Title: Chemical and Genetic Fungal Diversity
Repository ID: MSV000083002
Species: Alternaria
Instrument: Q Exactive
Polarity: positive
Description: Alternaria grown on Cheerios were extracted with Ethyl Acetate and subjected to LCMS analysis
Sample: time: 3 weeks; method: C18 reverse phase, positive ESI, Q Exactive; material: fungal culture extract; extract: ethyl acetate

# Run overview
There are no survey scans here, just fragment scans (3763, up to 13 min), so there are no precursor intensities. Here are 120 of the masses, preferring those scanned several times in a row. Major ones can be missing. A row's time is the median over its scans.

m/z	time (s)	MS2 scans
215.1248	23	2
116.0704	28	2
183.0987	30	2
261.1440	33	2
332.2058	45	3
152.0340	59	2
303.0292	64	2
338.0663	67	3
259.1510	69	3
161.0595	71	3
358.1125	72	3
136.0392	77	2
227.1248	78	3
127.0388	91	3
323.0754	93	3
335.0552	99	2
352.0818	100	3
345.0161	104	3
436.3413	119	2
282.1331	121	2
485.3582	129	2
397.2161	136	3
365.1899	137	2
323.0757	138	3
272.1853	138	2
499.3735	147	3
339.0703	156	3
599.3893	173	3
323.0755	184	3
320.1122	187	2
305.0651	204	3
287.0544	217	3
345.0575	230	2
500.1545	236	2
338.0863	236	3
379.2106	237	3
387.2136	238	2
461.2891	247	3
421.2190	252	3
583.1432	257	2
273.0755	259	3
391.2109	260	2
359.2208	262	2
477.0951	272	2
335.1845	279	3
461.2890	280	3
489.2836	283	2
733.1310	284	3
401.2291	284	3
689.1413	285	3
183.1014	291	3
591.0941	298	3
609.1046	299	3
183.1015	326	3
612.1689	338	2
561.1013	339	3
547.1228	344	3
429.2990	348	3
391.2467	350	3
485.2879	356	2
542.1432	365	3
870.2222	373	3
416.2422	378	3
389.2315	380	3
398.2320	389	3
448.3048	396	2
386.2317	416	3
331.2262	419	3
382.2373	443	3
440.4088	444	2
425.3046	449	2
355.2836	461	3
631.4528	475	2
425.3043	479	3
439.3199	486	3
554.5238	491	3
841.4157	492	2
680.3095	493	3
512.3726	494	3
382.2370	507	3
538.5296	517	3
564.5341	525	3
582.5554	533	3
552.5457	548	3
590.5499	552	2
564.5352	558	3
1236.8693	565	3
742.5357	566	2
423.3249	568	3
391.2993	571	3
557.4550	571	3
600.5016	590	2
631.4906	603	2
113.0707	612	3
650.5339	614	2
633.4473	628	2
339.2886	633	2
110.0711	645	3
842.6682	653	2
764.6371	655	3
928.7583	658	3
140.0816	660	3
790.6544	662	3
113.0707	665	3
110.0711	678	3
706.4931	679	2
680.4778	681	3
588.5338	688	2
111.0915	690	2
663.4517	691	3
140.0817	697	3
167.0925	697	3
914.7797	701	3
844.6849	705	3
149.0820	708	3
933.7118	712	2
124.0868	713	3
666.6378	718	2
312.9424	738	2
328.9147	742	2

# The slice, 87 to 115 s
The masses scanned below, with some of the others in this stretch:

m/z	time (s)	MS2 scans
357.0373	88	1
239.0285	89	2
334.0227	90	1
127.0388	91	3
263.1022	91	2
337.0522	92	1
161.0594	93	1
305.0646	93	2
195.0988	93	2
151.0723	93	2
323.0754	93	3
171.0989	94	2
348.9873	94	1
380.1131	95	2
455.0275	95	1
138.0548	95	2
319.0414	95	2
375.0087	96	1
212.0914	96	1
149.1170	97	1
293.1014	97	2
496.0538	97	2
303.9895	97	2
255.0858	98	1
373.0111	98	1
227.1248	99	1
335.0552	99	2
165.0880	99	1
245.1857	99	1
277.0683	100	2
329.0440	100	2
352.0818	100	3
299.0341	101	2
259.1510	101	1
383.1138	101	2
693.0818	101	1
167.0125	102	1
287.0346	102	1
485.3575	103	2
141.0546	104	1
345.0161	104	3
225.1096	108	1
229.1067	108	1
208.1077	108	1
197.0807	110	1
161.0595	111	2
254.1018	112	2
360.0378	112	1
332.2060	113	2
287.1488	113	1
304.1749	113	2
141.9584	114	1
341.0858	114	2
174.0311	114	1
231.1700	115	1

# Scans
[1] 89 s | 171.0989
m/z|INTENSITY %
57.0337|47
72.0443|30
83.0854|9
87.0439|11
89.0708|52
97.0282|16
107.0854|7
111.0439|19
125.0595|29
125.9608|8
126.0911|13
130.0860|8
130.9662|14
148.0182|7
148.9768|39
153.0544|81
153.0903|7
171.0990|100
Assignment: By mass alone: 130.0860 C6H12NO2+, 126.0911 C7H12NO+, 125.0595 C7H9O2+, 111.0439 C6H7O2+, 97.0282 C5H5O2+. Formula: undetermined. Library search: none.

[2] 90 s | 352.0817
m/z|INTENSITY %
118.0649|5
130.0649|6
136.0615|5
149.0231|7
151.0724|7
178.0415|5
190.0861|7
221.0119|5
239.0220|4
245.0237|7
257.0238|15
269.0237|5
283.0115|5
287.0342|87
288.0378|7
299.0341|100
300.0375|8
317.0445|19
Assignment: [M+NH4]+ of C13H16Cl2N2O4; best candidate, uncertain: CC(=O)Nc1ccc(C(O)C(CO)NC(=O)C(Cl)Cl)cc1. (p = 0.66).
Possible structures for C13H16Cl2N2O4 [M+NH4]+ (probability):
  CC(=O)Nc1ccc(C(O)C(CO)NC(=O)C(Cl)Cl)cc1, p=0.66
  CC(=O)Nc1cccc(C(O)C(CO)NC(=O)C(Cl)Cl)c1 (in silico), p=0.03
  none of these, p=0.31
Peak assignments:
  m/z 317.0445 C13H15Cl2N2O3+ loss of H2O + NH3
  m/z 299.0341 C13H13Cl2N2O2+ loss of 2 H2O + NH3
  m/z 287.0342 C12H13Cl2N2O2+
  m/z 269.0237 C12H11Cl2N2O+
  m/z 257.0238 C11H11Cl2N2O+
  m/z 245.0237 C10H11Cl2N2O+ loss of C3H9NO3
  m/z 221.0119 C9H11Cl2O2+ loss of C4H9N3O2
  m/z 190.0861 C11H12NO2+
  m/z 178.0415 C10H9ClN+
  m/z 149.0231 C8H5O3+
  m/z 130.0649 C9H8N+
  m/z 118.0649 C8H8N+

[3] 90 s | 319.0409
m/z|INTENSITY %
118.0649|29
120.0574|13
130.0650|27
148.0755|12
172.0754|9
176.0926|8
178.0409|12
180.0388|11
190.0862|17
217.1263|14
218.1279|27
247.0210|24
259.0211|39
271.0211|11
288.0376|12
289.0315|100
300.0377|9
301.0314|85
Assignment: Likely metal adduct ion. (p = 0.62)

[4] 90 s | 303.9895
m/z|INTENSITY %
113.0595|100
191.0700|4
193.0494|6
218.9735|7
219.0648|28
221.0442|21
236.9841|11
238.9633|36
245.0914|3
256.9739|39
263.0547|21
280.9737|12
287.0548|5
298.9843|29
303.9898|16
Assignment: Ion formula probably C13H9Cl2NNaO2+. Another ion of the same compound would help confirm this.

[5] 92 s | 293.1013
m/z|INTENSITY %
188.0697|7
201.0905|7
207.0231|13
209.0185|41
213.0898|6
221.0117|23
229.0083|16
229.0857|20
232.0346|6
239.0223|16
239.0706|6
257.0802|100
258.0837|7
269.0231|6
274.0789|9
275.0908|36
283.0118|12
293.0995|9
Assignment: [M+H]+ of C15H16O6; best candidate, uncertain: Altenuene, COc1cc(O)c2c(c1)C1=CC(O)C(O)CC1(C)OC2=O. (p = 0.60).
Possible structures for C15H16O6 [M+H]+ (probability):
  Altenuene, COc1cc(O)c2c(c1)C1=CC(O)C(O)CC1(C)OC2=O, p=0.60
  none of these, p=0.40
Peak assignments:
  m/z 293.0995 precursor
  m/z 275.0908 C15H15O5+ loss of H2O
  m/z 257.0802 C15H13O4+ loss of 2 H2O
  m/z 239.0706 C15H11O3+ loss of 3 H2O
  m/z 229.0857 C14H13O3+ loss of CH2O2 + H2O
  m/z 213.0898 C14H13O2+ loss of CH4O4
  m/z 201.0905 C13H13O2+ loss of C2H4O4

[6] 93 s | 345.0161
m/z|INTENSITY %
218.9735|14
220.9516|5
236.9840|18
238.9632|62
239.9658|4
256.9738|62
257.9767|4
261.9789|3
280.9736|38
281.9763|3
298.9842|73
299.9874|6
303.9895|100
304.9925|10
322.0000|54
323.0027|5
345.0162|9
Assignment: Likely inorganic or metal-containing ion. (p = 0.80)

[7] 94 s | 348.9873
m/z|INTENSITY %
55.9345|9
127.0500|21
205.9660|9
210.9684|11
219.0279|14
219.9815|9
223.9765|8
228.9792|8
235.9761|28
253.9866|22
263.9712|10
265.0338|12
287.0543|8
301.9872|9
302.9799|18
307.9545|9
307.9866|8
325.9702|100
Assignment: Likely inorganic or metal-containing ion. (p = 0.80)

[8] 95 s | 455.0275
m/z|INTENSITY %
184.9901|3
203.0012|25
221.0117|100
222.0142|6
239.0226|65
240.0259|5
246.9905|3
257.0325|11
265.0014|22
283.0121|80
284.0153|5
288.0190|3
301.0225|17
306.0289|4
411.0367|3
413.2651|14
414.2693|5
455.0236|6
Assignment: Formula: undetermined. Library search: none.

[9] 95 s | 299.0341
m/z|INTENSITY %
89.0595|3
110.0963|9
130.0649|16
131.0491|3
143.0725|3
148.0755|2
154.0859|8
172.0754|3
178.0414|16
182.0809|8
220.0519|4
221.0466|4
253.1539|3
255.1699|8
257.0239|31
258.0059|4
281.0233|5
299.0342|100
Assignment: Comes out with scan 2, and the two masses fit one molecule, C13H16Cl2N2O4, as [M+NH4]+ there and [M+H-2H2O]+ here. So this ion is probably C13H13Cl2N2O2+.
Peak assignments:
  m/z 299.0342 precursor
  m/z 281.0233 C13H11Cl2N2O+ loss of H2O
  m/z 257.0239 C11H11Cl2N2O+ loss of C2H2O
  m/z 221.0466 C11H10ClN2O+ loss of C2H3ClO
  m/z 220.0519 C12H11ClNO+ loss of CH2ClNO
  m/z 178.0414 C10H9ClN+ loss of C3H4ClNO2
  m/z 172.0754 C11H10NO+ loss of C2H3Cl2NO
  m/z 154.0859 C8H12NO2+ loss of C5HCl2N
  m/z 148.0755 C9H10NO+ loss of C4H3Cl2NO
  m/z 131.0491 C9H7O+ loss of C4H6Cl2N2O
  m/z 130.0649 C9H8N+ loss of C4H5Cl2NO2
  m/z 110.0963 C7H12N+ loss of C6HCl2NO2

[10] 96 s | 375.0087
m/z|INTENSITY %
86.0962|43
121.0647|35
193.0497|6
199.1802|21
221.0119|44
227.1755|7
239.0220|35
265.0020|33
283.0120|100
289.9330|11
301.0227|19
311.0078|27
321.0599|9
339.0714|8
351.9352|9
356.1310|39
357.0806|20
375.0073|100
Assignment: By mass alone: 121.0647 C8H9O+, 86.0962 C5H12N+. Formula: undetermined. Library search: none.

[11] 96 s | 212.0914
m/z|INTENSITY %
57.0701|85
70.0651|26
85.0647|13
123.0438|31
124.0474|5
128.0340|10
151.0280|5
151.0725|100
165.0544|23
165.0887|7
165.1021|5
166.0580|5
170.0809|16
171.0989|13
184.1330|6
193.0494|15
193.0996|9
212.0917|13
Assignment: Ion formula C10H14NO4+; adduct and structure open. A better scan would help confirm this. (p = 0.97).
Peak assignments:
  m/z 212.0917 precursor
  m/z 170.0809 C8H12NO3+ loss of C2H2O
  m/z 165.0544 C9H9O3+ loss of CH5NO
  m/z 128.0340 C5H6NO3+ loss of C5H8O
  m/z 123.0438 C7H7O2+ loss of C3H7NO2
  m/z 85.0647 C5H9O+ loss of C5H5NO3
  m/z 70.0651 C4H8N+ loss of C6H6O4
  m/z 57.0701 C4H9+ loss of C6H5NO4

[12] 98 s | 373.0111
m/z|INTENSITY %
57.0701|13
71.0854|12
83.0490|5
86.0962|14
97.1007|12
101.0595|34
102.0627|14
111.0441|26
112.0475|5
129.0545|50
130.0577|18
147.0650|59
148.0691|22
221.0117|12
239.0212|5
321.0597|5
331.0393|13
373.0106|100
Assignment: Elutes with scan 2, and together they fit one molecule, C13H16Cl2N2O4, as [M+NH4]+ there and [M+K]+ here. From this scan alone: By mass alone: 147.0650 C6H11O4+, 129.0545 C6H9O3+, 111.0441 C6H7O2+, 101.0595 C5H9O2+, 97.1007 C7H13+, 86.0962 C5H12N+, 83.0490 C5H7O+, 71.0854 C5H11+, 57.0701 C4H9+. Formula: undetermined. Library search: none.

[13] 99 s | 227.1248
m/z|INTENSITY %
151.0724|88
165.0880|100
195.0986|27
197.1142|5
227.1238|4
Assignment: Ion formula probably C8H15N6O2+. Another ion of the same compound would help confirm this. (p = 0.61).
Peak assignments:
  m/z 227.1238 precursor
  m/z 197.1142 C7H13N6O+ loss of CH2O
  m/z 195.0986 C7H11N6O+ loss of CH4O
  m/z 165.0880 C6H9N6+ loss of C2H6O2

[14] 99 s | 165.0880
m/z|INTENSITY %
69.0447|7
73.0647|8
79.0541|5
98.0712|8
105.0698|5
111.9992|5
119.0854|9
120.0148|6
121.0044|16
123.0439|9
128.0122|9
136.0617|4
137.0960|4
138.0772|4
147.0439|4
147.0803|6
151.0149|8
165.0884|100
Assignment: Ion formula C6H9N6+; adduct and structure open. A better scan would help confirm this.

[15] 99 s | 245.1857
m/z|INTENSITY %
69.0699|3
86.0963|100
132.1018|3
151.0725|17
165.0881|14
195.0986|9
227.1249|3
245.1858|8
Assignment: C12H25N2O3+; most likely C12H24N2O3 as [M+H]+. No structure assigned. (p = 1.00). Likely class: Carboxylic acids and derivatives.
Possible structures for C12H24N2O3 [M+H]+ (probability):
  Isoleucylisoleucine, CCC(C)C(N)C(=O)NC(C(=O)O)C(C)CC, p=0.09
  H-Leu-Ile-OH, CCC(C)C(NC(=O)C(N)CC(C)C)C(=O)O, p=0.08
  Leucylleucine, CC(C)CC(N)C(=O)NC(CC(C)C)C(=O)O, p=0.07
  H-Ile-Leu-OH, CCC(C)C(N)C(=O)NC(CC(C)C)C(=O)O, p=0.05
  none of these, p=0.71
Peak assignments:
  m/z 245.1858 precursor
  m/z 86.0963 C5H12N+ loss of C7H13NO3

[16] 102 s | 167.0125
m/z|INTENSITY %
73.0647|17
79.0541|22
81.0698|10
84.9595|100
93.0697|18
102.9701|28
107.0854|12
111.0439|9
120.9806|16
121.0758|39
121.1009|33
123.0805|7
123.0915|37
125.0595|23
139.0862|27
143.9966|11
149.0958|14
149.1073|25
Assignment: Likely inorganic or metal-containing ion. A better scan would help confirm this. (p = 0.78)

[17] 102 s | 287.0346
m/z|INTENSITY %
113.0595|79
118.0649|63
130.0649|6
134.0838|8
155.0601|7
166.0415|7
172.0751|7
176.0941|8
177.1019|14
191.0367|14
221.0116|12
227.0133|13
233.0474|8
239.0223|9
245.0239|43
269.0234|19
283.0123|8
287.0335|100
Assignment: C12H13Cl2N2O2+; most likely C12H12Cl2N2O2 as [M+H]+. No structure assigned. (p = 0.82).
Peak assignments:
  m/z 287.0335 precursor
  m/z 269.0234 C12H11Cl2N2O+ loss of H2O
  m/z 245.0239 C10H11Cl2N2O+ loss of C2H2O
  m/z 233.0474 C12H10ClN2O+
  m/z 227.0133 C10H9Cl2N2+ loss of C2H4O2
  m/z 191.0367 C10H8ClN2+ loss of C2H5ClO2
  m/z 177.1019 C10H13N2O+ loss of C2Cl2O
  m/z 172.0751 C11H10NO+ loss of CH3Cl2NO
  m/z 166.0415 C9H9ClN+ loss of C3H4ClNO2
  m/z 155.0601 C10H7N2+
  m/z 130.0649 C9H8N+ loss of C3H5Cl2NO2
  m/z 118.0649 C8H8N+ loss of C4H5Cl2NO2
  m/z 113.0595 C6H9O2+ loss of C6H4Cl2N2

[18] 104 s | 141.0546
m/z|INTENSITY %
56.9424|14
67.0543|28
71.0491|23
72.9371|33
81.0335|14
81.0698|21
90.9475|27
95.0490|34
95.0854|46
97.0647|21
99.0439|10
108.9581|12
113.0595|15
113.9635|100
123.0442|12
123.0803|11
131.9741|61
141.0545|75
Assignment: Ion formula probably C7H9O3+.

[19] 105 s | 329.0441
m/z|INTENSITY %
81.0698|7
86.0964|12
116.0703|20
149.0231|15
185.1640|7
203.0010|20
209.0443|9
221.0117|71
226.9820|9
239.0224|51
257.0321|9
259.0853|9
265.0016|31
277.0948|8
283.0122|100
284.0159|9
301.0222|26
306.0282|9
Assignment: By mass alone: 116.0703 C5H10NO2+, 86.0964 C5H12N+, 81.0698 C6H9+. Formula: undetermined. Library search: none.

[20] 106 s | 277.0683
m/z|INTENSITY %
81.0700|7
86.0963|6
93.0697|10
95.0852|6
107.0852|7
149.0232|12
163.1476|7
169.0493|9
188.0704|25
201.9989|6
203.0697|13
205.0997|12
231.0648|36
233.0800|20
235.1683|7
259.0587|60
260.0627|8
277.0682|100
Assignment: Ion formula probably C12H14NaO6+. Another ion of the same compound would help confirm this.

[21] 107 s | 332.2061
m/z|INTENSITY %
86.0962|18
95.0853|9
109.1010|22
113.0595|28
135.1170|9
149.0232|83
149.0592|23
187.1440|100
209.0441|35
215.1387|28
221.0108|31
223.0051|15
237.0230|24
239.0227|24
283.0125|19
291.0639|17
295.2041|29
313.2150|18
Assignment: Ion formula probably C16H30NO6+. A better scan would help confirm this. Some main peaks are unassigned, so the spectrum may be mixed.

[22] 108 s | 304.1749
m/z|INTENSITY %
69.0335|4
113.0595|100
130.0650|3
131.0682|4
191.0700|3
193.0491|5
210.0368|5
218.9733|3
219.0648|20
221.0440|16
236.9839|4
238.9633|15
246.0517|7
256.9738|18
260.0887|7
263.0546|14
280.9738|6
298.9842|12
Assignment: [M+NH4]+ of C14H22O6; best candidate, uncertain: C=C(C)C(=O)OCCOCCOCCOC(=O)C(=C)C. (p = 0.62). Likely class: Carboxylic acids and derivatives.
Possible structures for C14H22O6 [M+NH4]+ (probability):
  C=C(C)C(=O)OCCOCCOCCOC(=O)C(=C)C, p=0.62
  none of these, p=0.38
Peak assignments:
  m/z 113.0595 C6H9O2+ loss of C8H17NO4

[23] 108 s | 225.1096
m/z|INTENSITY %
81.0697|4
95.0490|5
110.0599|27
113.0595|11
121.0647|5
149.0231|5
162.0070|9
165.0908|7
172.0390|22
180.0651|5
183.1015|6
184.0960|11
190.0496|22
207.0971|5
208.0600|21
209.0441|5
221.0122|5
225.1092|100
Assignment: Ion formula probably C10H18NaO4+. A better scan would help confirm this.

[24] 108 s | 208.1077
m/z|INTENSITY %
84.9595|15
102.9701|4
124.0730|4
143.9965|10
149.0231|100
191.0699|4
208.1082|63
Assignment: Ion formula C10H14N3O2+; adduct and structure open. Another ion of the same compound would help confirm this.

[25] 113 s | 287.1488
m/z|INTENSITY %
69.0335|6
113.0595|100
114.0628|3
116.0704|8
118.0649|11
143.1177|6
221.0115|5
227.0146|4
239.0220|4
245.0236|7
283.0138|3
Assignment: Appears at about the same time as scan 22, and together they fit one molecule, C14H22O6, as [M+NH4]+ there and [M+H]+ here. [M+H]+ of C14H22O6; best candidate, uncertain: C=C(C)C(=O)OCCOCCOCCOC(=O)C(=C)C. (p = 0.60).
Possible structures for C14H22O6 [M+H]+ (probability):
  C=C(C)C(=O)OCCOCCOCCOC(=O)C(=C)C, p=0.60
  none of these, p=0.40
Peak assignments:
  m/z 113.0595 C6H9O2+ loss of C8H14O4
  m/z 69.0335 C4H5O+

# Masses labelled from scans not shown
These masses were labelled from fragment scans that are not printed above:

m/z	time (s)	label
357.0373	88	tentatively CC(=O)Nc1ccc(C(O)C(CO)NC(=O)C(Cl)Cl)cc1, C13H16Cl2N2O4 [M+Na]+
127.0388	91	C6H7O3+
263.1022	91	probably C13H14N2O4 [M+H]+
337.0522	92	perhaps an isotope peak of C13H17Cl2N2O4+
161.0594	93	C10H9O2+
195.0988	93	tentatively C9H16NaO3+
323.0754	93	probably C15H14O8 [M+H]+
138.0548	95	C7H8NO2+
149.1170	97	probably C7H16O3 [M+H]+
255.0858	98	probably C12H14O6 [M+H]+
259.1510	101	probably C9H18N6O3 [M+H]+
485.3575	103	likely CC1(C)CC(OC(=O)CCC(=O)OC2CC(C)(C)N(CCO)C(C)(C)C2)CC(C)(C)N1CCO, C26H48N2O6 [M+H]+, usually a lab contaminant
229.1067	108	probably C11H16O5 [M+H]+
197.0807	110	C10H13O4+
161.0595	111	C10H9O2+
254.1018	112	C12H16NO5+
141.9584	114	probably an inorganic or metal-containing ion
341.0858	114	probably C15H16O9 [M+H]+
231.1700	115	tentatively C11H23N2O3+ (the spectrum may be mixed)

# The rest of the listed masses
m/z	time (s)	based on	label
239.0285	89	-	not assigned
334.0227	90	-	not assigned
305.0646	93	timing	probably [M+H-H2O]+ of the molecule that gives 323.0754 (C15H14O8)
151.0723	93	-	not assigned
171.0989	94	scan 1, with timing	probably [M+Na]+ of the molecule that gives 149.1170 (C7H16O3)
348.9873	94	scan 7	probably an inorganic or metal-containing ion
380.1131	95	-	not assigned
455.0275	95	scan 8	not assigned
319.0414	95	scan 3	probably a metal adduct ion
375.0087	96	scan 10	not assigned
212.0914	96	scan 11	probably C10H14NO4+
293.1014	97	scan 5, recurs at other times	tentatively Altenuene, C15H16O6 [M+H]+ (perhaps background, or a peak's tail)
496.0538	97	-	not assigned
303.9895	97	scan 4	tentatively C13H9Cl2NNaO2+
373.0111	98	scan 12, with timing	probably [M+K]+ of the molecule that gives 352.0818 (tentatively CC(=O)Nc1ccc(C(O)C(CO)NC(=O)C(Cl)Cl)cc1)
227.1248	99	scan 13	tentatively C8H15N6O2+
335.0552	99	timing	probably [M+H]+ of the molecule that gives 352.0818 (tentatively CC(=O)Nc1ccc(C(O)C(CO)NC(=O)C(Cl)Cl)cc1)
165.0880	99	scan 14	probably C6H9N6+
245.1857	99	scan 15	probably C12H24N2O3 [M+H]+
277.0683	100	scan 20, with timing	probably [M+Na]+ of the molecule that gives 255.0858 (C12H14O6)
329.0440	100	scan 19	not assigned
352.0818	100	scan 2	tentatively CC(=O)Nc1ccc(C(O)C(CO)NC(=O)C(Cl)Cl)cc1, C13H16Cl2N2O4 [M+NH4]+
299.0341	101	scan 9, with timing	probably [M+H-2H2O]+ of the molecule that gives 352.0818 (tentatively CC(=O)Nc1ccc(C(O)C(CO)NC(=O)C(Cl)Cl)cc1)
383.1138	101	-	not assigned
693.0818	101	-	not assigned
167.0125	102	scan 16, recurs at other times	probably an inorganic or metal-containing ion (perhaps background, or a peak's tail)
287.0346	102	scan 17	probably C12H12Cl2N2O2 [M+H]+
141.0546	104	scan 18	tentatively C7H9O3+
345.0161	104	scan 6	probably an inorganic or metal-containing ion
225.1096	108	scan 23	tentatively C10H18NaO4+
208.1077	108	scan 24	probably C10H14N3O2+
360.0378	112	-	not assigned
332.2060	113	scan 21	tentatively C16H30NO6+ (the spectrum may be mixed)
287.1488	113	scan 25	tentatively C=C(C)C(=O)OCCOCCOCCOC(=O)C(=C)C, C14H22O6 [M+H]+, usually a lab contaminant
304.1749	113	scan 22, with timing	probably [M+NH4]+ of the molecule that gives 287.1488 (tentatively C=C(C)C(=O)OCCOCCOCCOC(=O)C(=C)C), usually a lab contaminant
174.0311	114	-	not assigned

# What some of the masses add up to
- At 93 s, 2 masses probably come from one molecule, C15H14O8: 323.0754 [M+H]+ and 305.0646 [M+H-H2O]+.
- At 97 s, 2 masses probably come from one molecule, C7H16O3: 149.1170 [M+H]+ and 171.0989 [M+Na]+.
- At 98 s, 2 masses probably come from one molecule, C12H14O6: 255.0858 [M+H]+ and 277.0683 [M+Na]+.
- At 100 s, 4 masses probably come from one molecule, tentatively CC(=O)Nc1ccc(C(O)C(CO)NC(=O)C(Cl)Cl)cc1 (C13H16Cl2N2O4): 352.0818 [M+NH4]+, 335.0552 [M+H]+, 373.0111 [M+K]+ and 299.0341 [M+H-2H2O]+.
- At 113 s, 2 masses probably come from one molecule, tentatively C=C(C)C(=O)OCCOCCOCCOC(=O)C(=C)C (C14H22O6), usually a lab contaminant: 287.1488 [M+H]+ and 304.1749 [M+NH4]+.